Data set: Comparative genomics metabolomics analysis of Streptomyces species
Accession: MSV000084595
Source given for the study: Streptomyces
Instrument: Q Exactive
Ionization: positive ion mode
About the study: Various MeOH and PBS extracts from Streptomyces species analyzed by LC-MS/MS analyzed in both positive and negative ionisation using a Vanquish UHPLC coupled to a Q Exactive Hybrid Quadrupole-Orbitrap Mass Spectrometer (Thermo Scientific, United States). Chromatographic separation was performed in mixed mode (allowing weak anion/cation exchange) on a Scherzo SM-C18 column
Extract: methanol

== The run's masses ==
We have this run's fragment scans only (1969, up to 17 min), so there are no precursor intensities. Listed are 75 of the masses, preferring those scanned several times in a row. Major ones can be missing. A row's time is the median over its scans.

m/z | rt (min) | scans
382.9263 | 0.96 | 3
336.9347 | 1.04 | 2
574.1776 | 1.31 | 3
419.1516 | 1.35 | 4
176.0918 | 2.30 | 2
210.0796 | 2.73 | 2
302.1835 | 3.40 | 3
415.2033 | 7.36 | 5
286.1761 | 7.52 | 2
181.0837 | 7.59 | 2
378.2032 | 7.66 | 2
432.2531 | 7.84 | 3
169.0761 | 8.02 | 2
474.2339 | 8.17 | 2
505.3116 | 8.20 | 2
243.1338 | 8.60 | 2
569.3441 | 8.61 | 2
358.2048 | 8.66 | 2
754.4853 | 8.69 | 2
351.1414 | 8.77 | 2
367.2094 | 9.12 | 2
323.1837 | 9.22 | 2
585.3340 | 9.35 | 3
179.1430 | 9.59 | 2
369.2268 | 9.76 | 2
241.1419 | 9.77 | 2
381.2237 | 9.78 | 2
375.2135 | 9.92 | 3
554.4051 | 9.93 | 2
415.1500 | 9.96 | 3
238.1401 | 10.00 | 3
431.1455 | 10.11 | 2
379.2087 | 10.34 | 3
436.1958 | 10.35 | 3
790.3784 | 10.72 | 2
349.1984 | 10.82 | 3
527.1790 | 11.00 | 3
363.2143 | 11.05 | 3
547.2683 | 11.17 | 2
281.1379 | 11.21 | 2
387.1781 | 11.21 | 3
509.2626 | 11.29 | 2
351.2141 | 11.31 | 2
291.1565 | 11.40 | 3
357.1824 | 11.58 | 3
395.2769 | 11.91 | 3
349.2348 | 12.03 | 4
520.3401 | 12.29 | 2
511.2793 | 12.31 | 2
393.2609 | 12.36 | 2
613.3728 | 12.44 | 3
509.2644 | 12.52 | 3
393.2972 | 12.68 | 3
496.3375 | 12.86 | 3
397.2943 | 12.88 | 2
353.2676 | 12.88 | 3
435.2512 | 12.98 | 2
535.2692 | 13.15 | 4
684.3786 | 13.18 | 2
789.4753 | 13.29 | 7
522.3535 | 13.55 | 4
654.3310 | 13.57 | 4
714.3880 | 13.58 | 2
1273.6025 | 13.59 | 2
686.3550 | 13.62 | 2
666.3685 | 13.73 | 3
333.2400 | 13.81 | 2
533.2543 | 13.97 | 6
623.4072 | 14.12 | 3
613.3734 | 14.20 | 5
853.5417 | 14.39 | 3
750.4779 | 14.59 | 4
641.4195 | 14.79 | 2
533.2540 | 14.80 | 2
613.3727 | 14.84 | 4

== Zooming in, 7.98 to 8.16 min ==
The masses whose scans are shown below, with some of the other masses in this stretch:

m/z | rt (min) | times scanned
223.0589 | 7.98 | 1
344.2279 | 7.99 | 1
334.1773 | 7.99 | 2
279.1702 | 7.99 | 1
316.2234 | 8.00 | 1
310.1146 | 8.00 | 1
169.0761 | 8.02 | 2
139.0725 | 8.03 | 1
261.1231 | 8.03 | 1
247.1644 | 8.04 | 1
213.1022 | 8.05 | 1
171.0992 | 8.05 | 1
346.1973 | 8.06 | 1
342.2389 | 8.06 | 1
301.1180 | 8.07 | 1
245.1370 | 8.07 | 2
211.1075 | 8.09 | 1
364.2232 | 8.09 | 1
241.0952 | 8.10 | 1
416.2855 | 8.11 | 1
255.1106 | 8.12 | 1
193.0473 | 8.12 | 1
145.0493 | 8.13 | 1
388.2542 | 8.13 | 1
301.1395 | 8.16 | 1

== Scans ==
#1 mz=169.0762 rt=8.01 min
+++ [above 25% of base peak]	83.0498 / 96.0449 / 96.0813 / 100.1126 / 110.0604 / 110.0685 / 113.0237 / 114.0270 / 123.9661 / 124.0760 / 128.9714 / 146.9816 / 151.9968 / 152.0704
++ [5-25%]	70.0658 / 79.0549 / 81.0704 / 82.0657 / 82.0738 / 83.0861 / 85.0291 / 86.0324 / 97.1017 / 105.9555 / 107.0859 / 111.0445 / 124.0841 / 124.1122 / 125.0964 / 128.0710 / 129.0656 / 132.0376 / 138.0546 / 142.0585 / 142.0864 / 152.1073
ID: Tentative composition C11H9N2+. May be an in-source fragment. Much of the strong signal is not assigned to this ion.

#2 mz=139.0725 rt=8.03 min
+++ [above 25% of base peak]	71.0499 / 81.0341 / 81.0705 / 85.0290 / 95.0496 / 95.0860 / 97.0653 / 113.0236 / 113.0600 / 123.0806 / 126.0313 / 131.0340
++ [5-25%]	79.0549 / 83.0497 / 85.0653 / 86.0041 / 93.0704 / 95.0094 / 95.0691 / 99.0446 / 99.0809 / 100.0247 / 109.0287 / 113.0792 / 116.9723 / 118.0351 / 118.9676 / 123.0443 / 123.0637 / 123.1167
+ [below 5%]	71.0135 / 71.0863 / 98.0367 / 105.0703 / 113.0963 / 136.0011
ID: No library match. No confident formula. Small ions: 99.0809 C6H11O+, 97.0653 C6H9O+, 95.0496 C6H7O+, 85.0653 C5H9O+.

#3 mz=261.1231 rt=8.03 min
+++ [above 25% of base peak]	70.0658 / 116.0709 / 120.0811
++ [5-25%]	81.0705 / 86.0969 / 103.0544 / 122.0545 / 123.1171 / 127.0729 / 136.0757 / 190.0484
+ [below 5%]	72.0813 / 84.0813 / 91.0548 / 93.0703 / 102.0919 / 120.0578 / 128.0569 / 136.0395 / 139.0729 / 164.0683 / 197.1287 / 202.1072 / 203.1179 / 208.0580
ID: [M+H]+ of C14H16N2O3; a weak lead is cyclo(tyrosyl-prolyl), O=C1NC(Cc2ccc(O)cc2)C(=O)N2CCCC12 or something close to it. Class: Carboxylic acids and derivatives.
Peak formulas, by exact mass:
- 70.0658 C4H8N+ loss of C10H9NO3
- 72.0813 C4H10N+ loss of C10H7NO3
- 81.0705 C6H9+ loss of C8H8N2O3
- 86.0969 C5H12N+ loss of C9H5NO3
- 103.0544 C8H7+ loss of C6H10N2O3
- 116.0709 C5H10NO2+ loss of C9H7NO
- 120.0811 C8H10N+ loss of C6H7NO3
- 136.0757 C8H10NO+ loss of C6H7NO2

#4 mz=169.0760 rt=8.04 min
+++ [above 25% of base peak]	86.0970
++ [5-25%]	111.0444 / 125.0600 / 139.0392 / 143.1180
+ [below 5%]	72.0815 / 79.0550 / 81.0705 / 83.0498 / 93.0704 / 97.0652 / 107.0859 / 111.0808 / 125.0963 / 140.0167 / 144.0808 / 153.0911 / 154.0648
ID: Tentative composition C11H9N2+. May be an in-source fragment. Much of the strong signal is not assigned to this ion.

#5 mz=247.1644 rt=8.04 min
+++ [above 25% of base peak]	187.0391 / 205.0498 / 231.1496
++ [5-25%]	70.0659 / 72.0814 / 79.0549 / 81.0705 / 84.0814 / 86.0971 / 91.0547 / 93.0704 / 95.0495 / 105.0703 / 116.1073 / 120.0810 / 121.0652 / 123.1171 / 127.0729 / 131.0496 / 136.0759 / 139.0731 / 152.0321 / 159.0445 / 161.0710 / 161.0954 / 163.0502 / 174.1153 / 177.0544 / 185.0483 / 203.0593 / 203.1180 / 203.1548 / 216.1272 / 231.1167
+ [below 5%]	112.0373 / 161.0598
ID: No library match. No confident formula. Small ions: 116.1073 C6H14NO+, 84.0814 C5H10N+, 81.0705 C6H9+, 72.0814 C4H10N+.

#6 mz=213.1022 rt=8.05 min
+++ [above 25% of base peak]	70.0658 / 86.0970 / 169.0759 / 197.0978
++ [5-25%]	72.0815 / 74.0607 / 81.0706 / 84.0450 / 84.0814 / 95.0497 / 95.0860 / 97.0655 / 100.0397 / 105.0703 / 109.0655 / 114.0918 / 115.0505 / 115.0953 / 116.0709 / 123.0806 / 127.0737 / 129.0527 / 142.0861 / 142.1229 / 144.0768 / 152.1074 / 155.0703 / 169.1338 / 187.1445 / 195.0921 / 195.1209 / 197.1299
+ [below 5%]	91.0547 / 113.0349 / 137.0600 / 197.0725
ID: Tentative composition C13H13N2O+.
Structure candidates for C13H14N2O2 [M+H-H2O]+, most likely first:
- Metomidate, COC(=O)c1cncn1C(C)c1ccccc1 14%
- none of these 86%
Peak formulas, by exact mass:
- 70.0658 C4H8N+ loss of C9H5NO
- 74.0607 C3H8NO+ loss of C10H5N
- 81.0706 C6H9+ loss of C7H4N2O
- 84.0450 C4H6NO+ loss of C9H7N
- 91.0547 C7H7+ loss of C6H6N2O
- 95.0497 C6H7O+ loss of C7H6N2
- 97.0655 C6H9O+ loss of C7H4N2
- 105.0703 C8H9+ loss of C5H4N2O
- 109.0655 C7H9O+ loss of C6H4N2
- 169.0759 C11H9N2+ loss of C2H4O
- 195.0921 C13H11N2+ loss of H2O

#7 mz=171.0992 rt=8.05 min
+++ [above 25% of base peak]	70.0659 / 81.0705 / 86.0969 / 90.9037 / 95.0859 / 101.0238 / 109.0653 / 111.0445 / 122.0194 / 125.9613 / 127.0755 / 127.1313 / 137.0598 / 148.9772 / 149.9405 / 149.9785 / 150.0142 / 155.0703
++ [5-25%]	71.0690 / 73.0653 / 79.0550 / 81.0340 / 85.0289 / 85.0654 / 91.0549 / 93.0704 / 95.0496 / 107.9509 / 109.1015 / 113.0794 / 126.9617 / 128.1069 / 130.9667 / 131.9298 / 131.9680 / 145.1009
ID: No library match. No confident formula. Small ions: 127.0755 C7H11O2+, 111.0445 C6H7O2+, 95.0496 C6H7O+, 73.0653 C4H9O+.

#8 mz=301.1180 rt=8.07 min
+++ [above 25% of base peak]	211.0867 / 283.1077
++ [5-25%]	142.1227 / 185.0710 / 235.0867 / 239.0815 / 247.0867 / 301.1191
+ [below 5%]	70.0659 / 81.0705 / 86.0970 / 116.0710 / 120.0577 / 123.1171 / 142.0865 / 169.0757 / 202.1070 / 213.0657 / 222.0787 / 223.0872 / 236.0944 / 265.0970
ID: [M+H]+ of C16H16N2O4; best candidate, uncertain: 3,4,5-trihydroxy-1-(9H-pyrido[3,4-b]indol-1-yl)pentan-1-one, O=C(CC(O)C(O)CO)c1nccc2c1[nH]c1ccccc12. Class: Harmala alkaloids.
Structure candidates for C16H16N2O4 [M+H]+, most likely first:
- 3,4,5-trihydroxy-1-(9H-pyrido[3,4-b]indol-1-yl)pentan-1-one, O=C(CC(O)C(O)CO)c1nccc2c1[nH]c1ccccc12 62%
- 3,4,5-trihydroxy-2-(9H-pyrido[3,4-b]indol-1-yl)pentanal, O=CC(c1nccc2c1[nH]c1ccccc12)C(O)C(O)CO 3%
- none of these 35%
Peak formulas, by exact mass:
- 185.0710 C11H9N2O+ loss of C5H8O3
- 211.0867 C13H11N2O+ loss of C3H6O3
- 235.0867 C15H11N2O+
- 239.0815 C14H11N2O2+ loss of C2H6O2
- 247.0867 C16H11N2O+ loss of 3 H2O
- 265.0970 C16H13N2O2+ loss of 2 H2O
- 283.1077 C16H15N2O3+ loss of H2O
- 301.1191 precursor

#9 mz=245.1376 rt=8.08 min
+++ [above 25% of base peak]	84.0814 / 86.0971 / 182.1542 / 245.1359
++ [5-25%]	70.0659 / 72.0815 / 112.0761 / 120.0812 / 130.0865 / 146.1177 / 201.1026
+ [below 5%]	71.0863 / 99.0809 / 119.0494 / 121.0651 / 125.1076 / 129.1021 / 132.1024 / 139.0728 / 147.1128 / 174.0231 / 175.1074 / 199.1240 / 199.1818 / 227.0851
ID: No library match. No confident formula. Small ions: 120.0812 C8H10N+, 112.0761 C6H10NO+, 86.0971 C5H12N+, 84.0814 C5H10N+.

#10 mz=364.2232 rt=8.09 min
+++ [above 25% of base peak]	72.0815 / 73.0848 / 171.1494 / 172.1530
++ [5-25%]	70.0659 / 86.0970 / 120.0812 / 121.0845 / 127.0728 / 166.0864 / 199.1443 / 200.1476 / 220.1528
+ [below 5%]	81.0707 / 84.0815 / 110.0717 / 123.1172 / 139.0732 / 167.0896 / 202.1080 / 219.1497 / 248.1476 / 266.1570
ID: [M+H]+ of C19H29N3O4; a weak lead is Val-Val-Phe, CC(C)C(N)C(=O)NC(C(=O)NC(Cc1ccccc1)C(=O)O)C(C)C or something close to it.
Structure candidates for C19H29N3O4 [M+H]+, most likely first:
- Val-Val-Phe, CC(C)C(N)C(=O)NC(C(=O)NC(Cc1ccccc1)C(=O)O)C(C)C 18%
- none of these 82%
Peak formulas, by exact mass:
- 70.0659 C4H8N+
- 72.0815 C4H10N+
- 84.0815 C5H10N+
- 86.0970 C5H12N+
- 120.0812 C8H10N+
- 166.0864 C9H12NO2+ loss of C10H18N2O2
- 171.1494 C9H19N2O+ loss of C10H11NO3
- 199.1443 C10H19N2O2+ loss of C9H11NO2

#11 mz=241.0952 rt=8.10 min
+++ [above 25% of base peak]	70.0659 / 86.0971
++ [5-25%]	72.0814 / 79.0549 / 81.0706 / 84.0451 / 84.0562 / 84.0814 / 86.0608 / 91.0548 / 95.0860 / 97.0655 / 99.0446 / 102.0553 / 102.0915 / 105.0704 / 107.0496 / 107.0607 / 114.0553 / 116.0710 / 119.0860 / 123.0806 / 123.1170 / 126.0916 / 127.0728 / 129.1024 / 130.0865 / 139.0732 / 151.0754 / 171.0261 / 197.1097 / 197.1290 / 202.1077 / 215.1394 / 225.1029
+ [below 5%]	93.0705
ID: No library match. No confident formula. Small ions: 130.0865 C6H12NO2+, 129.1024 C6H13N2O+, 126.0916 C7H12NO+, 123.0806 C8H11O+, 119.0860 C9H11+, 116.0710 C5H10NO2+, 114.0553 C5H8NO2+, 107.0607 C6H7N2+, 107.0496 C7H7O+, 105.0704 C8H9+, 102.0915 C5H12NO+, 102.0553 C4H8NO2+, 99.0446 C5H7O2+, 97.0655 C6H9O+, 95.0860 C7H11+, 91.0548 C7H7+, 86.0971 C5H12N+, 84.0814 C5H10N+, 84.0562 C3H6N3+, 84.0451 C4H6NO+, 79.0549 C6H7+, 72.0814 C4H10N+.

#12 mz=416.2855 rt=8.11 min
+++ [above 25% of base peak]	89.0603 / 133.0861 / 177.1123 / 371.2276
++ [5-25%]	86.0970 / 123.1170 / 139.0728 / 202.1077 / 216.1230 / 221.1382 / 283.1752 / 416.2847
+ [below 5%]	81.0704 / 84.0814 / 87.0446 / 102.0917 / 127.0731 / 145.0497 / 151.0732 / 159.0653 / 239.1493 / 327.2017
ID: Ion C18H42NO9+, likely [M+NH4]+ of C18H38O9; structure open. Class: Organooxygen compounds. This scan alone may not settle the call.
Structure candidates for C18H38O9 [M+NH4]+, most likely first:
- 3,6,9,12,15,18,21,24-octaoxahexacosan-1-ol, CCOCCOCCOCCOCCOCCOCCOCCOCCO 30%
- none of these 70%
Peak formulas, by exact mass:
- 89.0603 C4H9O2+
- 123.1170 C9H15+
- 133.0861 C6H13O3+
- 177.1123 C8H17O4+
- 202.1077 C9H16NO4+
- 216.1230 C10H18NO4+
- 221.1382 C10H21O5+
- 283.1752 C12H27O7+ loss of C6H15NO2
- 327.2017 C14H31O8+ loss of C4H11NO
- 371.2276 C16H35O9+ loss of C2H7N
- 416.2847 precursor

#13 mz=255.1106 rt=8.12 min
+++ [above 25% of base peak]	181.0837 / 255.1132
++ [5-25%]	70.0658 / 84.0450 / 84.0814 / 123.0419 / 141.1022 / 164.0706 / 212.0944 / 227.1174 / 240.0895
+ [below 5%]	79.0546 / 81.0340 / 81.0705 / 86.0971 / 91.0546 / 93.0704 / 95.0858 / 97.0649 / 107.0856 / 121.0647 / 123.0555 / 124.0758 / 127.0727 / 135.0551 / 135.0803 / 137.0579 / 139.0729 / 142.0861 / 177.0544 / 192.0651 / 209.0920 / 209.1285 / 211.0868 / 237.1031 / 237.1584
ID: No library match. No confident formula. Small ions: 142.0861 C7H12NO2+, 141.1022 C7H13N2O+, 135.0803 C9H11O+, 135.0551 C7H7N2O+, 124.0758 C7H10NO+, 123.0555 C6H7N2O+, 121.0647 C8H9O+, 107.0856 C8H11+, 97.0649 C6H9O+, 95.0858 C7H11+, 93.0704 C7H9+, 91.0546 C7H7+, 86.0971 C5H12N+, 84.0814 C5H10N+, 84.0450 C4H6NO+, 81.0705 C6H9+, 81.0340 C5H5O+, 79.0546 C6H7+.

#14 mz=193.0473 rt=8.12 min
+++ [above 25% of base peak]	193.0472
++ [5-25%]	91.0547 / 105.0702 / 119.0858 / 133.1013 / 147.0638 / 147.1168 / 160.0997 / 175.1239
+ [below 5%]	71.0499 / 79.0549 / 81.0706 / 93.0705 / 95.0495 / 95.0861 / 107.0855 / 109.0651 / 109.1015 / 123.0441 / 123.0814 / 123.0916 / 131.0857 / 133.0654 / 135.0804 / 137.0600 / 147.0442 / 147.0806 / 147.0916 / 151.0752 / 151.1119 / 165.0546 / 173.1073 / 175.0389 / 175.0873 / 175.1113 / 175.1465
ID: Tentative composition C8H10NaO4+. This ion alone may not settle the call.

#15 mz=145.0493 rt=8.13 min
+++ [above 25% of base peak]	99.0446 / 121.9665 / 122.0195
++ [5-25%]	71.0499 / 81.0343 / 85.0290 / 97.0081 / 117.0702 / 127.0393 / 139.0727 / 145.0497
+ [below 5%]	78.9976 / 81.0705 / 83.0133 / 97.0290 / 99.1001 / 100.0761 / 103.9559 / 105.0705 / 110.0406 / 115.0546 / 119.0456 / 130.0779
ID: Ion formula C6H9O4+; adduct and structure open. This scan alone may not settle the call. Much of the strong signal is not assigned to this ion.

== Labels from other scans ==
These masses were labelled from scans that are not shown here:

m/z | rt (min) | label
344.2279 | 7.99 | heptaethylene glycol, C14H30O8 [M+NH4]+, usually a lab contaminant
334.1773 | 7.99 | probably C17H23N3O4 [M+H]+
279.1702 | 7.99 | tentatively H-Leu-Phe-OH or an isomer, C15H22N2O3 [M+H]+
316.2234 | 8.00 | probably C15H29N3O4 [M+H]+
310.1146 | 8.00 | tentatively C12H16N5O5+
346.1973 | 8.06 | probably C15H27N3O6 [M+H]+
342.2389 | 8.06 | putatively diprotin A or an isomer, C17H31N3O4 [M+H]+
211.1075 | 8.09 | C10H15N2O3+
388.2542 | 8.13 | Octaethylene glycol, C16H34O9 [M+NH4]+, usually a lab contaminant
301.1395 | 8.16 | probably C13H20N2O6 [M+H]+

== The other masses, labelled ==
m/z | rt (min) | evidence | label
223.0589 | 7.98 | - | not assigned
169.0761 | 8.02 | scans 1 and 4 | tentatively C11H9N2+ (the spectrum may be mixed)
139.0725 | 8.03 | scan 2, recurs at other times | not assigned (perhaps background, or a peak's tail)
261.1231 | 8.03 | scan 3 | tentatively cyclo(tyrosyl-prolyl) or an isomer, C14H16N2O3 [M+H]+
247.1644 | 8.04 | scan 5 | not assigned
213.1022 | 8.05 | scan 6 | tentatively C13H13N2O+
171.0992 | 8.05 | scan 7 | not assigned
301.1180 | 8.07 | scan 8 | tentatively 3,4,5-trihydroxy-1-(9H-pyrido[3,4-b]indol-1-yl)pentan-1-one, C16H16N2O4 [M+H]+
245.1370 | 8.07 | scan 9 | not assigned
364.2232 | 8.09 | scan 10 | tentatively Val-Val-Phe or an isomer, C19H29N3O4 [M+H]+
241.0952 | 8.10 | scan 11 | not assigned
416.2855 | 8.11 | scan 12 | probably C18H38O9 [M+NH4]+
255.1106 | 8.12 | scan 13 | not assigned
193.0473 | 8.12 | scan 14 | tentatively C8H10NaO4+
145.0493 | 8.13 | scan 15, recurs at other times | probably C6H9O4+ (the spectrum may be mixed) (perhaps background, or a peak's tail)